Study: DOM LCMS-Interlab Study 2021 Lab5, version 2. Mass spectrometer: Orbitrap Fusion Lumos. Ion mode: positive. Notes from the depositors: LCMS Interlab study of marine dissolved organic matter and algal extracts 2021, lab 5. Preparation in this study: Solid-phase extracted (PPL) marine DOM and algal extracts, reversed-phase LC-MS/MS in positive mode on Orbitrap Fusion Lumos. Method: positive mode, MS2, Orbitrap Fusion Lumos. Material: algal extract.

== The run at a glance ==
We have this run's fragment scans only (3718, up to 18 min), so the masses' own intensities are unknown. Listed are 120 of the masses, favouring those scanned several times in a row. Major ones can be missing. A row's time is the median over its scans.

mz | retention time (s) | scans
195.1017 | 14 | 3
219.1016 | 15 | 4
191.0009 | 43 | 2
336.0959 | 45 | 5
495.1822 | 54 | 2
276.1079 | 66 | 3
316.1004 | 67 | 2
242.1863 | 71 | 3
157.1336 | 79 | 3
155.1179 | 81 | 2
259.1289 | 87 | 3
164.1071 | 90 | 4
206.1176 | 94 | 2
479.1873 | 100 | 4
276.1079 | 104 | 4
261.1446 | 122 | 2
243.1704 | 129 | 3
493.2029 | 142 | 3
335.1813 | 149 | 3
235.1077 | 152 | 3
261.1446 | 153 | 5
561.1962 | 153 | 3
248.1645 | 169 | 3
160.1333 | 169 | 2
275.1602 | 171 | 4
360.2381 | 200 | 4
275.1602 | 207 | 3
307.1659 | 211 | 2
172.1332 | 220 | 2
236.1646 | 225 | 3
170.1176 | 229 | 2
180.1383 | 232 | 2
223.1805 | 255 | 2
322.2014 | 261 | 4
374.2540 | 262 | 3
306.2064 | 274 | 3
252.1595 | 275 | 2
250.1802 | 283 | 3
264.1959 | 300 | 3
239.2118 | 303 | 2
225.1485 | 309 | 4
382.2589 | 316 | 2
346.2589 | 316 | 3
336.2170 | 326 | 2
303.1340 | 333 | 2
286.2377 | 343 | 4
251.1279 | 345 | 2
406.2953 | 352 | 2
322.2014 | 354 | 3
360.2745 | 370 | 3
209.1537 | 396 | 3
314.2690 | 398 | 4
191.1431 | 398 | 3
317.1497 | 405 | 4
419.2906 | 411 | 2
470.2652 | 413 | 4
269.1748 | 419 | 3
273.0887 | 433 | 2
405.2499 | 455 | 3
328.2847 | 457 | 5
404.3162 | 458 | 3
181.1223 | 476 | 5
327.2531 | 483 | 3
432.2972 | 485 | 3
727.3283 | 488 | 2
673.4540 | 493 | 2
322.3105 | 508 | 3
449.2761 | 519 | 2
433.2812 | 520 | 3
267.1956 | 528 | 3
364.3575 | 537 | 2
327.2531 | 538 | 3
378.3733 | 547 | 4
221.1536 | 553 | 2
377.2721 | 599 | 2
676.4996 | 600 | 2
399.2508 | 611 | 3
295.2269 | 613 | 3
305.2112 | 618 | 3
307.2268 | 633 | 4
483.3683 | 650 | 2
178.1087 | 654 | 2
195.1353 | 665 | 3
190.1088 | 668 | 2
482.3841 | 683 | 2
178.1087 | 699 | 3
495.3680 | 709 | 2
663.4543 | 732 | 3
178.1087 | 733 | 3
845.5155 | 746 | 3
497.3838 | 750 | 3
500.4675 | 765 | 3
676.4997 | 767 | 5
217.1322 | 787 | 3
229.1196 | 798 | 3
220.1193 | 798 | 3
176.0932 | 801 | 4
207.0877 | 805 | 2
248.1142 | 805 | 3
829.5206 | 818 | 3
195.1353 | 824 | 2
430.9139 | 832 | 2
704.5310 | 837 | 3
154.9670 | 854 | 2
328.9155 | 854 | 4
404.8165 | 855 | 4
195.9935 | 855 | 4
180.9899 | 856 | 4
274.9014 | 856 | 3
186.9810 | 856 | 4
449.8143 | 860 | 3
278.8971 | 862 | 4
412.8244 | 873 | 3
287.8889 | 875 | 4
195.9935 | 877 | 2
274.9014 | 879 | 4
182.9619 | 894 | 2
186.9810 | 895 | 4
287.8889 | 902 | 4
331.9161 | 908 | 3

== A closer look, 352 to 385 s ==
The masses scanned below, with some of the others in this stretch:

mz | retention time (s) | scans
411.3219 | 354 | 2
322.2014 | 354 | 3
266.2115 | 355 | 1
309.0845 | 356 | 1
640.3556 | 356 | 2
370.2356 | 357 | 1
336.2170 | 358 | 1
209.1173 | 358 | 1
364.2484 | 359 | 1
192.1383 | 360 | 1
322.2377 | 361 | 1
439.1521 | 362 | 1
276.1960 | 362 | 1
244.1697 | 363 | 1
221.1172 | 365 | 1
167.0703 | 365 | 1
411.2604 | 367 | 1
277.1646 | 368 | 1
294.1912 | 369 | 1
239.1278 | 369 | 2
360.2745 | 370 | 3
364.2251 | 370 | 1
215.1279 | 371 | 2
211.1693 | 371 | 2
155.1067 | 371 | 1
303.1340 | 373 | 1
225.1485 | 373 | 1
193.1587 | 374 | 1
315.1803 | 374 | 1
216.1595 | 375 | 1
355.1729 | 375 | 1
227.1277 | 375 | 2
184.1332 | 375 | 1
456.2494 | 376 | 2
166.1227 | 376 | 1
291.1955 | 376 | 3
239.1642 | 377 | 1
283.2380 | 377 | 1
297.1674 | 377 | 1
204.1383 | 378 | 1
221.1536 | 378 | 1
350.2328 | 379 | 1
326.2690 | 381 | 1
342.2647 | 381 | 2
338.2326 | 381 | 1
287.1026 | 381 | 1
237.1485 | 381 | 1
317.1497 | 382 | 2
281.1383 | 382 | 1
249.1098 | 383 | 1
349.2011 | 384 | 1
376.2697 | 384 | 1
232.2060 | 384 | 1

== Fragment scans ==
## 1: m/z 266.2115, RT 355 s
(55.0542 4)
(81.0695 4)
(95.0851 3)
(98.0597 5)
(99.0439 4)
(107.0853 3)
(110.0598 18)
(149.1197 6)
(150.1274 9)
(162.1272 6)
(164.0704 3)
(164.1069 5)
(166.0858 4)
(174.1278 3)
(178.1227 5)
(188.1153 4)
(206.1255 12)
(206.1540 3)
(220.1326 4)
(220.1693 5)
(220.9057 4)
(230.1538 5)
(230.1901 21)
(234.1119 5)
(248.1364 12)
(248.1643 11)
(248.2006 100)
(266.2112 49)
Composition C16H28NO2+; not identified further. Confidence 0.99.
Peak assignments: 98.0597 C5H8NO+ | 99.0439 C5H7O2+ | 110.0598 C6H8NO+ | 150.1274 C10H16N+ | 162.1272 C11H16N+ | 164.1069 C10H14NO+ | 178.1227 C11H16NO+ | 220.1693 C14H22NO+ | 230.1901 C16H24N+ | 248.2006 C16H26NO+ | 266.2112 C16H28NO2+ precursor

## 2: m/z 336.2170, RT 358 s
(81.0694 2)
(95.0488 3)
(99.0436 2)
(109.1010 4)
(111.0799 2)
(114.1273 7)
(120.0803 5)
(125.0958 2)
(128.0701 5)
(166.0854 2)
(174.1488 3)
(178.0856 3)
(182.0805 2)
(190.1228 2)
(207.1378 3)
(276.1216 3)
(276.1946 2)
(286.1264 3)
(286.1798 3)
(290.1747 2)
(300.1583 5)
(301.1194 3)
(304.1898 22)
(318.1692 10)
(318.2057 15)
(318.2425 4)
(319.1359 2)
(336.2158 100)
C19H30NO4+; most likely C19H29NO4 as [M+H]+. No structure assigned. Confidence 0.81.
Peak assignments: 81.0694 C6H9+ | 95.0488 C6H7O+ | 99.0436 C5H7O2+ | 109.1010 C8H13+ | 111.0799 C7H11O+ | 114.1273 C7H16N+ | 120.0803 C8H10N+ | 125.0958 C8H13O+ | 128.0701 C6H10NO2+ | 166.0854 C9H12NO2+ | 174.1488 C9H20NO2+ | 178.0856 C10H12NO2+ | 182.0805 C9H12NO3+ | 190.1228 C12H16NO+ | 207.1378 C13H19O2+ | 276.1946 C17H26NO2+ | 286.1798 C18H24NO2+ | 290.1747 C17H24NO3+ | 304.1898 C18H26NO3+ | 318.2057 C19H28NO3+ | 336.2158 C19H30NO4+ precursor

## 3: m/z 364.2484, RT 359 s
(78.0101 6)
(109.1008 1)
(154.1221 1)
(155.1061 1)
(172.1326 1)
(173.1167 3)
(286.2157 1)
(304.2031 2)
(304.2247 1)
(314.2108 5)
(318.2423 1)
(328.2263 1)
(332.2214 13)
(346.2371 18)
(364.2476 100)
C21H34NO4+; most likely C21H33NO4 as [M+H]+. No structure assigned. Confidence 0.75.
Peak assignments: 109.1008 C8H13+ | 155.1061 C9H15O2+ | 172.1326 C9H18NO2+ | 173.1167 C9H17O3+ | 286.2157 C19H28NO+ | 304.2031 C19H28O3+• | 314.2108 C20H28NO2+ | 318.2423 C20H32NO2+ | 332.2214 C20H30NO3+ | 346.2371 C21H32NO3+ | 364.2476 C21H34NO4+ precursor

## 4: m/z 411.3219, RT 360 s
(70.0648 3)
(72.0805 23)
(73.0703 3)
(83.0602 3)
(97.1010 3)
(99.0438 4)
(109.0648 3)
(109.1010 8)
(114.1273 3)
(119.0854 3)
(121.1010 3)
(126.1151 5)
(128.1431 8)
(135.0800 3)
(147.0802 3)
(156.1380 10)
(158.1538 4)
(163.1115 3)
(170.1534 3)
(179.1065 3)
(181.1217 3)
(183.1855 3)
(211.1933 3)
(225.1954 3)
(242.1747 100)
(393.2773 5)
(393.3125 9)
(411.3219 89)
Tentative composition C23H43N2O4+. Confidence 0.79.
Peak assignments: 72.0805 C4H10N+ | 109.1010 C8H13+ | 128.1431 C8H18N+ | 156.1380 C9H18NO+ | 242.1747 C13H24NO3+ | 411.3219 C23H43N2O4+ precursor

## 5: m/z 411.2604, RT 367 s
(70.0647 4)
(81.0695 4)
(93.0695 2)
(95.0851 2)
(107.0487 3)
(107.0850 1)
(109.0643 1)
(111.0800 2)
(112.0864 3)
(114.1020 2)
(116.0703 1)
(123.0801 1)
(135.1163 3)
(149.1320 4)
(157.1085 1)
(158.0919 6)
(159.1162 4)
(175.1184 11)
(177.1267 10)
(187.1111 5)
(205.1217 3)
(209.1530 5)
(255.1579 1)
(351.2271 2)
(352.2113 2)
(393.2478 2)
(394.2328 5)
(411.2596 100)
C20H35N4O5+; most likely C20H34N4O5 as [M+H]+. No structure assigned. Confidence 0.95. Class: Carboxylic acids and derivatives.
Peak assignments: 70.0647 C4H8N+ | 81.0695 C6H9+ | 93.0695 C7H9+ | 95.0851 C7H11+ | 107.0487 C7H7O+ | 107.0850 C8H11+ | 109.0643 C7H9O+ | 111.0800 C7H11O+ | 112.0864 C5H10N3+ | 114.1020 C5H12N3+ | 116.0703 C5H10NO2+ | 123.0801 C8H11O+ | 135.1163 C10H15+ | 149.1320 C11H17+ | 157.1085 C6H13N4O+ | 158.0919 C6H12N3O2+ | 159.1162 C12H15+ | 175.1184 C6H15N4O2+ | 177.1267 C12H17O+ | 187.1111 C13H15O+ | 205.1217 C13H17O2+ | 209.1530 C13H21O2+ | 255.1579 C14H23O4+ | 351.2271 C19H31N2O4+ | 352.2113 C19H30NO5+ | 393.2478 C20H33N4O4+ | 394.2328 C20H32N3O5+ | 411.2596 C20H35N4O5+ precursor

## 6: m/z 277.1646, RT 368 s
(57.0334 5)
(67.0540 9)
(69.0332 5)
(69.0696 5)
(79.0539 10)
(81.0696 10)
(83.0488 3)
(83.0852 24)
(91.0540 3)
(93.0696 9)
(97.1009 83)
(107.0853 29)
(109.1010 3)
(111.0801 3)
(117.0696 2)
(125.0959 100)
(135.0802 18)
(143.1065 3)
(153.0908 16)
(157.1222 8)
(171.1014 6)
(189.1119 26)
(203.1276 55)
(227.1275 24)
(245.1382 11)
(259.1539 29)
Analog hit: MG 9:1;O2 | [M+H]+ | delta +14.0157 | +CH2. (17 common, 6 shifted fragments) Likely C13H24O6, observed as [M+H]+. The formula is firmer than the structure.
Peak assignments: 57.0334 C3H5O+ | 67.0540 C5H7+ | 69.0332 C4H5O+ | 69.0696 C5H9+ | 79.0539 C6H7+ | 81.0696 C6H9+ | 83.0488 C5H7O+ | 83.0852 C6H11+ | 91.0540 C7H7+ | 93.0696 C7H9+ | 97.1009 C7H13+ | 107.0853 C8H11+ | 109.1010 C8H13+ | 111.0801 C7H11O+ | 117.0696 C9H9+ | 125.0959 C8H13O+ | 135.0802 C9H11O+ | 143.1065 C8H15O2+ | 157.1222 C9H17O2+ | 171.1014 C9H15O3+ | 189.1119 C9H17O4+ | 203.1276 C10H19O4+ | 227.1275 C12H19O4+ | 245.1382 C12H21O5+ | 259.1539 C13H23O5+

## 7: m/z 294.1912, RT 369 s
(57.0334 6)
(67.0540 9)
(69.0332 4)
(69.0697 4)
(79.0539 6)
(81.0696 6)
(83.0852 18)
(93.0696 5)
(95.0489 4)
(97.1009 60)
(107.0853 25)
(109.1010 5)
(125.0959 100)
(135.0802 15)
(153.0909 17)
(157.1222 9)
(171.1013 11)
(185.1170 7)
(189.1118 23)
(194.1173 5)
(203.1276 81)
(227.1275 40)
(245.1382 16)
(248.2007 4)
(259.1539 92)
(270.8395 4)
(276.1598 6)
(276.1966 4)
Comes out with scan 6, and the two masses fit one molecule, C13H24O6, as [M+H]+ there and [M+NH4]+ here. The ion is then C13H28NO6+.
Possible structures for C13H24O6 [M+NH4]+ (probability): 9-O-(2,3-dihydroxypropyl) 1-O-methyl nonanedioate, COC(=O)CCCCCCCC(=O)OCC(O)CO (in silico) 0.09 | COC(=O)CCCCCCCC(=O)OC(CO)CO (in silico) 0.03 | not listed 0.88
Peak assignments: 57.0334 C3H5O+ | 67.0540 C5H7+ | 69.0332 C4H5O+ | 69.0697 C5H9+ | 79.0539 C6H7+ | 81.0696 C6H9+ | 83.0852 C6H11+ | 93.0696 C7H9+ | 95.0489 C6H7O+ | 97.1009 C7H13+ | 107.0853 C8H11+ | 109.1010 C8H13+ | 125.0959 C8H13O+ | 135.0802 C9H11O+ | 153.0909 C9H13O2+ | 157.1222 C9H17O2+ | 185.1170 C10H17O3+ | 189.1118 C9H17O4+ | 194.1173 C11H16NO2+ | 203.1276 C10H19O4+ | 227.1275 C12H19O4+ | 245.1382 C12H21O5+ | 259.1539 C13H23O5+

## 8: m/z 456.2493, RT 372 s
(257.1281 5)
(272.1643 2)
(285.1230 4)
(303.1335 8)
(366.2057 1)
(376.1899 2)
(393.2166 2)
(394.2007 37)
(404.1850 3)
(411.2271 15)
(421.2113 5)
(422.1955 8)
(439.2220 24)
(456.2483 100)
Composition C25H34N3O5+; not identified further. Confidence 0.97.
Peak assignments: 257.1281 C15H17N2O2+ | 272.1643 C17H22NO2+ | 285.1230 C16H17N2O3+ | 303.1335 C16H19N2O4+ | 376.1899 C24H26NO3+ | 393.2166 C24H29N2O3+ | 394.2007 C24H28NO4+ | 411.2271 C24H31N2O4+ | 421.2113 C25H29N2O4+ | 439.2220 C25H31N2O5+ | 456.2483 C25H34N3O5+ precursor

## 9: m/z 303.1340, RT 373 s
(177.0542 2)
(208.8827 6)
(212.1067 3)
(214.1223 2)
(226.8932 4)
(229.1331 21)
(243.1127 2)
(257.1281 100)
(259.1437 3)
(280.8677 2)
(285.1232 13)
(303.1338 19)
Composition C16H19N2O4+; not identified further. Confidence 1.00.
Peak assignments: 229.1331 C14H17N2O+ | 257.1281 C15H17N2O2+ | 285.1232 C16H17N2O3+ | 303.1338 C16H19N2O4+ precursor

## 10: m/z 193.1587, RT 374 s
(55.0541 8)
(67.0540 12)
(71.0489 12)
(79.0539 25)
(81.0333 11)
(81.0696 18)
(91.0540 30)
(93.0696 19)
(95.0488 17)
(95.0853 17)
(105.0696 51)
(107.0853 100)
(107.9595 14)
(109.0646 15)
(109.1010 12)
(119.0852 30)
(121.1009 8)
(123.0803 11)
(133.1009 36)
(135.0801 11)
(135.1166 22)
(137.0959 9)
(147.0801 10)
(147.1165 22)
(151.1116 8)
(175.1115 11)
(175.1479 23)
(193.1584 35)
Composition C13H21O+; not identified further. Confidence 1.00.
Peak assignments: 55.0541 C4H7+ | 67.0540 C5H7+ | 71.0489 C4H7O+ | 79.0539 C6H7+ | 81.0333 C5H5O+ | 81.0696 C6H9+ | 91.0540 C7H7+ | 93.0696 C7H9+ | 95.0488 C6H7O+ | 95.0853 C7H11+ | 105.0696 C8H9+ | 107.0853 C8H11+ | 109.0646 C7H9O+ | 109.1010 C8H13+ | 119.0852 C9H11+ | 121.1009 C9H13+ | 123.0803 C8H11O+ | 133.1009 C10H13+ | 135.0801 C9H11O+ | 135.1166 C10H15+ | 137.0959 C9H13O+ | 147.1165 C11H15+ | 151.1116 C10H15O+ | 175.1479 C13H19+ | 193.1584 C13H21O+ precursor

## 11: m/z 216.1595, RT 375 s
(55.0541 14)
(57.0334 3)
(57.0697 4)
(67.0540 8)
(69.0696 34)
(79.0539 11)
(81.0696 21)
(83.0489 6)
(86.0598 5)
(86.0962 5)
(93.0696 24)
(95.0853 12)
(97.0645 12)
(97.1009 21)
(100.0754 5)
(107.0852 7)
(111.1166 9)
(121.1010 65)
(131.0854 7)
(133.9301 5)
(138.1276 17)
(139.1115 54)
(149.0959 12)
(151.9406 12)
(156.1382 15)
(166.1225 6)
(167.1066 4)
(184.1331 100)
C11H22NO3+; most likely C11H21NO3 as [M+H]+. No structure assigned. Confidence 0.98. Class: Fatty Acyls.
Peak assignments: 55.0541 C4H7+ | 67.0540 C5H7+ | 69.0696 C5H9+ | 79.0539 C6H7+ | 81.0696 C6H9+ | 83.0489 C5H7O+ | 86.0598 C4H8NO+ | 86.0962 C5H12N+ | 93.0696 C7H9+ | 95.0853 C7H11+ | 97.0645 C6H9O+ | 97.1009 C7H13+ | 100.0754 C5H10NO+ | 107.0852 C8H11+ | 111.1166 C8H15+ | 121.1010 C9H13+ | 131.0854 C10H11+ | 138.1276 C9H16N+ | 139.1115 C9H15O+ | 149.0959 C10H13O+ | 156.1382 C9H18NO+ | 166.1225 C10H16NO+ | 167.1066 C10H15O2+ | 184.1331 C10H18NO2+

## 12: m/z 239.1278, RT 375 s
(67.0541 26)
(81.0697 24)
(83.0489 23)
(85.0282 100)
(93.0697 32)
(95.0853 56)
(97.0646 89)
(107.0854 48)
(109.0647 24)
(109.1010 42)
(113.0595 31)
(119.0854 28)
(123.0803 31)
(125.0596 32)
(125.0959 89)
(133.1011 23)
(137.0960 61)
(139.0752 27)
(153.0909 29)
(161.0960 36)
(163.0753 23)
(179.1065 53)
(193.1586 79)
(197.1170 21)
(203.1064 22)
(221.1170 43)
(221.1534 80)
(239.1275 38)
Tentative composition C13H19O4+. Confidence 0.79.
Peak assignments: 67.0541 C5H7+ | 81.0697 C6H9+ | 83.0489 C5H7O+ | 85.0282 C4H5O2+ | 93.0697 C7H9+ | 95.0853 C7H11+ | 97.0646 C6H9O+ | 107.0854 C8H11+ | 109.0647 C7H9O+ | 109.1010 C8H13+ | 113.0595 C6H9O2+ | 119.0854 C9H11+ | 123.0803 C8H11O+ | 125.0596 C7H9O2+ | 125.0959 C8H13O+ | 133.1011 C10H13+ | 137.0960 C9H13O+ | 139.0752 C8H11O2+ | 153.0909 C9H13O2+ | 161.0960 C11H13O+ | 163.0753 C10H11O2+ | 179.1065 C11H15O2+ | 197.1170 C11H17O3+ | 203.1064 C13H15O2+ | 221.1170 C13H17O3+ | 239.1275 C13H19O4+ precursor

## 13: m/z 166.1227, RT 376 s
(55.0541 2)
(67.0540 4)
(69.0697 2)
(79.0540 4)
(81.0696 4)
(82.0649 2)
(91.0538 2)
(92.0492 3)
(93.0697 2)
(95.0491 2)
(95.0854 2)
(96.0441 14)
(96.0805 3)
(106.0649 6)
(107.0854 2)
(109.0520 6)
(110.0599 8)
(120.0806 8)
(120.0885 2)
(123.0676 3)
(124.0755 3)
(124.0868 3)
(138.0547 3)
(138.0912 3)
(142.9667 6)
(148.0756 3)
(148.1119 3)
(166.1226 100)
Composition C10H16NO+; not identified further. Confidence 1.00.
Peak assignments: 55.0541 C4H7+ | 67.0540 C5H7+ | 69.0697 C5H9+ | 79.0540 C6H7+ | 81.0696 C6H9+ | 82.0649 C5H8N+ | 91.0538 C7H7+ | 92.0492 C6H6N+ | 93.0697 C7H9+ | 95.0491 C6H7O+ | 95.0854 C7H11+ | 96.0441 C5H6NO+ | 96.0805 C6H10N+ | 106.0649 C7H8N+ | 107.0854 C8H11+ | 109.0520 C6H7NO+• | 110.0599 C6H8NO+ | 120.0806 C8H10N+ | 123.0676 C7H9NO+• | 124.0755 C7H10NO+ | 138.0912 C8H12NO+ | 148.1119 C10H14N+ | 166.1226 C10H16NO+ precursor

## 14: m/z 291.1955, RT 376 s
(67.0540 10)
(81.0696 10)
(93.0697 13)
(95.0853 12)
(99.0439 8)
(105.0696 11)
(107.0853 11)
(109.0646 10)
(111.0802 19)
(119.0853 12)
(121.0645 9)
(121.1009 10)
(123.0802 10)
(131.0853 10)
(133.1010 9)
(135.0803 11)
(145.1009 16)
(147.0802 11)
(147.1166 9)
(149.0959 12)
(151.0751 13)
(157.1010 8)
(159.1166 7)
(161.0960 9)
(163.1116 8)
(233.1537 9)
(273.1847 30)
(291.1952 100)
Composition C18H27O3+; not identified further. Confidence 1.00.
Peak assignments: 67.0540 C5H7+ | 81.0696 C6H9+ | 93.0697 C7H9+ | 95.0853 C7H11+ | 99.0439 C5H7O2+ | 105.0696 C8H9+ | 107.0853 C8H11+ | 109.0646 C7H9O+ | 111.0802 C7H11O+ | 119.0853 C9H11+ | 121.0645 C8H9O+ | 121.1009 C9H13+ | 123.0802 C8H11O+ | 131.0853 C10H11+ | 133.1010 C10H13+ | 135.0803 C9H11O+ | 145.1009 C11H13+ | 147.0802 C10H11O+ | 147.1166 C11H15+ | 149.0959 C10H13O+ | 151.0751 C9H11O2+ | 157.1010 C12H13+ | 159.1166 C12H15+ | 161.0960 C11H13O+ | 163.1116 C11H15O+ | 233.1537 C15H21O2+ | 273.1847 C18H25O2+ | 291.1952 C18H27O3+ precursor

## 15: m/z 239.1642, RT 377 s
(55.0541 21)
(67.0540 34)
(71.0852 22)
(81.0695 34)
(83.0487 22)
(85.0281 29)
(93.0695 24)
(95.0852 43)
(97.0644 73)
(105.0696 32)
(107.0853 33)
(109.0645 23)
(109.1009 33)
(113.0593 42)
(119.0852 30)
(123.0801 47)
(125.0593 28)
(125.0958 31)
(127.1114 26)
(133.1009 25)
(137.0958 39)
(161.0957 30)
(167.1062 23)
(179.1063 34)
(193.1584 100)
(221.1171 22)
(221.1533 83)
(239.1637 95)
Composition C14H23O3+; not identified further. Confidence 1.00.
Peak assignments: 55.0541 C4H7+ | 67.0540 C5H7+ | 71.0852 C5H11+ | 81.0695 C6H9+ | 83.0487 C5H7O+ | 85.0281 C4H5O2+ | 93.0695 C7H9+ | 95.0852 C7H11+ | 97.0644 C6H9O+ | 105.0696 C8H9+ | 107.0853 C8H11+ | 109.0645 C7H9O+ | 109.1009 C8H13+ | 113.0593 C6H9O2+ | 119.0852 C9H11+ | 123.0801 C8H11O+ | 125.0593 C7H9O2+ | 125.0958 C8H13O+ | 127.1114 C8H15O+ | 133.1009 C10H13+ | 137.0958 C9H13O+ | 161.0957 C11H13O+ | 167.1062 C10H15O2+ | 179.1063 C11H15O2+ | 193.1584 C13H21O+ | 221.1533 C14H21O2+ | 239.1637 C14H23O3+ precursor

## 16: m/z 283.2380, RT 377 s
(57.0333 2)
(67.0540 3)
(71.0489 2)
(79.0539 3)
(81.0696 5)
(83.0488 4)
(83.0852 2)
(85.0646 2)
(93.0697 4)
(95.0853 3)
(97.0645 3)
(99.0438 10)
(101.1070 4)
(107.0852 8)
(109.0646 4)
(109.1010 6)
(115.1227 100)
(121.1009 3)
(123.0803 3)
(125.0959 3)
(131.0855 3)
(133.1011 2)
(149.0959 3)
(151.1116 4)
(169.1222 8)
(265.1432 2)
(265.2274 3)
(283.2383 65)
Tentative composition C16H31N2O2+. Confidence 0.78.
Peak assignments: 81.0696 C6H9+ | 93.0697 C7H9+ | 99.0438 C5H7O2+ | 101.1070 C5H13N2+ | 107.0852 C8H11+ | 109.0646 C7H9O+ | 109.1010 C8H13+ | 115.1227 C6H15N2+ | 169.1222 C10H17O2+ | 283.2383 C16H31N2O2+ precursor

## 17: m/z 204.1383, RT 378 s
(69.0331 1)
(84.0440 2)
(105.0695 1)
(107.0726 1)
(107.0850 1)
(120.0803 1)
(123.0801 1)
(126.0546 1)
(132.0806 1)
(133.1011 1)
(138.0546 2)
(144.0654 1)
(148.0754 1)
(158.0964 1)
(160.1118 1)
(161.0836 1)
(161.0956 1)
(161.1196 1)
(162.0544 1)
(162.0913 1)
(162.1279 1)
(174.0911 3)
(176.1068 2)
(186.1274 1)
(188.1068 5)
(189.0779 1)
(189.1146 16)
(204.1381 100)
Composition C13H18NO+; not identified further. Confidence 1.00.
Peak assignments: 69.0331 C4H5O+ | 84.0440 C4H6NO+ | 105.0695 C8H9+ | 123.0801 C8H11O+ | 148.0754 C9H10NO+ | 158.0964 C11H12N+ | 160.1118 C11H14N+ | 162.0913 C10H12NO+ | 162.1279 C11H16N+ | 174.0911 C11H12NO+ | 176.1068 C11H14NO+ | 186.1274 C13H16N+ | 188.1068 C12H14NO+ | 189.1146 C12H15NO+• | 204.1381 C13H18NO+ precursor

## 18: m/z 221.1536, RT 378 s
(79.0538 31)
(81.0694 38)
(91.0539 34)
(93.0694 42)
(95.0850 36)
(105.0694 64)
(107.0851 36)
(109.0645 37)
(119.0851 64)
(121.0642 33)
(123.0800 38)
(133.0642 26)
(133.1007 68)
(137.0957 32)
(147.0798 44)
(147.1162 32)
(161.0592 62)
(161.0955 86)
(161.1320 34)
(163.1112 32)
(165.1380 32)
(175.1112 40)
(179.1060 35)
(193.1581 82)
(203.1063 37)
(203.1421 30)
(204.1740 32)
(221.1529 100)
Composition C14H21O2+; not identified further. Confidence 1.00.
Peak assignments: 79.0538 C6H7+ | 81.0694 C6H9+ | 91.0539 C7H7+ | 93.0694 C7H9+ | 95.0850 C7H11+ | 105.0694 C8H9+ | 107.0851 C8H11+ | 109.0645 C7H9O+ | 119.0851 C9H11+ | 121.0642 C8H9O+ | 123.0800 C8H11O+ | 133.0642 C9H9O+ | 133.1007 C10H13+ | 137.0957 C9H13O+ | 147.0798 C10H11O+ | 147.1162 C11H15+ | 161.0955 C11H13O+ | 161.1320 C12H17+ | 163.1112 C11H15O+ | 175.1112 C12H15O+ | 179.1060 C11H15O2+ | 193.1581 C13H21O+ | 203.1421 C14H19O+ | 221.1529 C14H21O2+ precursor

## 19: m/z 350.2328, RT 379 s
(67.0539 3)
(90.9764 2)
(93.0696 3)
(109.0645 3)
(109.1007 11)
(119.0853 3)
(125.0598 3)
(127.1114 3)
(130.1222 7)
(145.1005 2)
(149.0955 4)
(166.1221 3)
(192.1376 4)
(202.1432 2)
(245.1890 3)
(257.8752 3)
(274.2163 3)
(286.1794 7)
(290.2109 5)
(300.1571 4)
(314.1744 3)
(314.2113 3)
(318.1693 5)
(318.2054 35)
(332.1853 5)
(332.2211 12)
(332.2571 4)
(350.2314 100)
Composition C20H32NO4+; not identified further. Confidence 0.99.
Peak assignments: 67.0539 C5H7+ | 93.0696 C7H9+ | 109.0645 C7H9O+ | 109.1007 C8H13+ | 119.0853 C9H11+ | 125.0598 C7H9O2+ | 127.1114 C8H15O+ | 130.1222 C7H16NO+ | 145.1005 C11H13+ | 149.0955 C10H13O+ | 166.1221 C10H16NO+ | 192.1376 C12H18NO+ | 202.1432 C10H20NO3+ | 245.1890 C17H25O+ | 274.2163 C18H28NO+ | 286.1794 C18H24NO2+ | 290.2109 C18H28NO2+ | 314.2113 C20H28NO2+ | 318.2054 C19H28NO3+ | 332.2211 C20H30NO3+ | 350.2314 C20H32NO4+ precursor

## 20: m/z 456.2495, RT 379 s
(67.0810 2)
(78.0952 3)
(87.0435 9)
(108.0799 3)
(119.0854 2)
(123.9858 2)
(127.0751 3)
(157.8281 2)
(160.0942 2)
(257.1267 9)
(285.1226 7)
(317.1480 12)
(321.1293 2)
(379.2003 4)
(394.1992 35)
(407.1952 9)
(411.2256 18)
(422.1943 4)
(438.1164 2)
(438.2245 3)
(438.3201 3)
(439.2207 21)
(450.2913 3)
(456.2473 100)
Composition C25H34N3O5+; not identified further. Confidence 0.98.
Peak assignments: 87.0435 C4H7O2+ | 108.0799 C7H10N+ | 119.0854 C9H11+ | 127.0751 C7H11O2+ | 285.1226 C16H17N2O3+ | 317.1480 C17H21N2O4+ | 379.2003 C23H27N2O3+ | 394.1992 C24H28NO4+ | 407.1952 C24H27N2O4+ | 439.2207 C25H31N2O5+ | 456.2473 C25H34N3O5+ precursor

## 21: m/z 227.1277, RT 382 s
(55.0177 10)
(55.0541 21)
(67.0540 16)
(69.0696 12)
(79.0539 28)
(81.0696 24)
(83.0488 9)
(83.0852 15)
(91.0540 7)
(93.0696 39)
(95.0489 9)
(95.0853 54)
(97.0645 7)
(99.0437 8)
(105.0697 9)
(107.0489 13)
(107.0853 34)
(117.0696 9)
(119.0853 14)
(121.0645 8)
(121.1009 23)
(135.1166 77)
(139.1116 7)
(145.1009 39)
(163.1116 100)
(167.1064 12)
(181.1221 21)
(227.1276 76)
C12H19O4+; most likely C12H18O4 as [M+H]+. No structure assigned. Confidence 0.91.
Peak assignments: 55.0177 C3H3O+ | 55.0541 C4H7+ | 67.0540 C5H7+ | 69.0696 C5H9+ | 79.0539 C6H7+ | 81.0696 C6H9+ | 83.0488 C5H7O+ | 83.0852 C6H11+ | 91.0540 C7H7+ | 93.0696 C7H9+ | 95.0489 C6H7O+ | 95.0853 C7H11+ | 97.0645 C6H9O+ | 99.0437 C5H7O2+ | 105.0697 C8H9+ | 107.0489 C7H7O+ | 107.0853 C8H11+ | 117.0696 C9H9+ | 119.0853 C9H11+ | 121.0645 C8H9O+ | 121.1009 C9H13+ | 135.1166 C10H15+ | 139.1116 C9H15O+ | 145.1009 C11H13+ | 163.1116 C11H15O+ | 167.1064 C10H15O2+ | 181.1221 C11H17O2+ | 227.1276 C12H19O4+ precursor

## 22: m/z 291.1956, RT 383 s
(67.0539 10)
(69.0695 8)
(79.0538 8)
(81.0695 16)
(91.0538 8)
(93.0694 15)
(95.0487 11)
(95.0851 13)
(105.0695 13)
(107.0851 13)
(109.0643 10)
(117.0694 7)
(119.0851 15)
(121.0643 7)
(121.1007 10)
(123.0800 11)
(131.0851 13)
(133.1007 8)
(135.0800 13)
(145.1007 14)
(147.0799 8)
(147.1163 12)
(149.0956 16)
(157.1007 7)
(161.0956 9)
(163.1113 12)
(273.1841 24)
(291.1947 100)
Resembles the [M+H]+ spectrum of 8-[3-oxo-2-[(E)-pent-2-enyl]cyclopenten-1-yl]octanoic acid (CCC=CCC1=C(CCCCCCCC(=O)O)CCC1=O, m/z 293.2111); the precursor differs by -H2. (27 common, 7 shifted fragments) So [M+H]+ of C18H26O3. Suggests two fewer hydrogens (one more ring or double bond). The link is tentative.
Peak assignments: 79.0538 C6H7+ | 81.0695 C6H9+ | 91.0538 C7H7+ | 93.0694 C7H9+ | 95.0487 C6H7O+ | 95.0851 C7H11+ | 105.0695 C8H9+ | 107.0851 C8H11+ | 109.0643 C7H9O+ | 117.0694 C9H9+ | 119.0851 C9H11+ | 121.0643 C8H9O+ | 121.1007 C9H13+ | 123.0800 C8H11O+ | 131.0851 C10H11+ | 133.1007 C10H13+ | 135.0800 C9H11O+ | 145.1007 C11H13+ | 147.0799 C10H11O+ | 147.1163 C11H15+ | 149.0956 C10H13O+ | 157.1007 C12H13+ | 161.0956 C11H13O+ | 163.1113 C11H15O+ | 273.1841 C18H25O2+ | 291.1947 C18H27O3+ precursor

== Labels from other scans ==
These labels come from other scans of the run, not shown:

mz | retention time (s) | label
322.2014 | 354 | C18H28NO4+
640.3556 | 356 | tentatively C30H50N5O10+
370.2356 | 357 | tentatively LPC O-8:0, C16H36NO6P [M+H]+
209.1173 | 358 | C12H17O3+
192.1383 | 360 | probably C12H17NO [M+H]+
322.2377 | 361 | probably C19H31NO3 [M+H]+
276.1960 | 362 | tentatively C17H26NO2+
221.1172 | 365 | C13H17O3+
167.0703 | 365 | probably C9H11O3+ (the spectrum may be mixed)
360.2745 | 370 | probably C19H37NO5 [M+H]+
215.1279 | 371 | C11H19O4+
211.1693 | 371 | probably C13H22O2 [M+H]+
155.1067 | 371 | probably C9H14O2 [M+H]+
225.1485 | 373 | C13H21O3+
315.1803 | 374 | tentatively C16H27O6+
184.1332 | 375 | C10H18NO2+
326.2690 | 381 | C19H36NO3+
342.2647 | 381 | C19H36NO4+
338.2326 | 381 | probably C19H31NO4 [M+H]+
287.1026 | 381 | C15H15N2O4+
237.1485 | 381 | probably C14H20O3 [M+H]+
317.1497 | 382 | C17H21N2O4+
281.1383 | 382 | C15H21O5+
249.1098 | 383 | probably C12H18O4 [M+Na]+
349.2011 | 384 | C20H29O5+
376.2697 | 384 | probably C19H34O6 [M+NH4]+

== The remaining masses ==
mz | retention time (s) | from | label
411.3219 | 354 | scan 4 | tentatively C23H43N2O4+
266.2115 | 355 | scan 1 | C16H28NO2+
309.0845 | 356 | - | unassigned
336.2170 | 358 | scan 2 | probably C19H29NO4 [M+H]+
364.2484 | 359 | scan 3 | probably C21H33NO4 [M+H]+
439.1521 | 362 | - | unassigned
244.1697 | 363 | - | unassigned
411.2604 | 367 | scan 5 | probably C20H34N4O5 [M+H]+
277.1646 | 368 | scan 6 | probably C13H24O6 [M+H]+
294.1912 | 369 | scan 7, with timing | probably [M+NH4]+ of the molecule that gives 277.1646 (C13H24O6)
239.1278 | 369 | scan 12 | tentatively C13H19O4+
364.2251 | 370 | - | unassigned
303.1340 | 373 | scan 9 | C16H19N2O4+
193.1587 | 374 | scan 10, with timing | probably [M+H-H2O]+ of the molecule that gives 211.1693 (C13H22O2)
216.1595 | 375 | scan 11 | probably C11H21NO3 [M+H]+
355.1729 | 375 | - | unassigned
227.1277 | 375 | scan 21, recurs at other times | probably C12H18O4 [M+H]+ (perhaps background, or a peak's tail)
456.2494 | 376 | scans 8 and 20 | C25H34N3O5+
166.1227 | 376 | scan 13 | C10H16NO+
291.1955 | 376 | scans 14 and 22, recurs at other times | probably C18H26O3 [M+H]+ (perhaps background, or a peak's tail)
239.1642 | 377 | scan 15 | C14H23O3+
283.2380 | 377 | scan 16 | tentatively C16H31N2O2+
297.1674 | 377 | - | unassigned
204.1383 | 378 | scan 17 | C13H18NO+
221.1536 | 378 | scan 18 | C14H21O2+
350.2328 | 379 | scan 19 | C20H32NO4+
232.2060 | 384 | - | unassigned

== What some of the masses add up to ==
- At 368 s, 2 masses probably come from one molecule, C13H24O6: 277.1646 [M+H]+ and 294.1912 [M+NH4]+.
- At 371 s, 2 masses probably come from one molecule, C13H22O2: 211.1693 [M+H]+ and 193.1587 [M+H-H2O]+.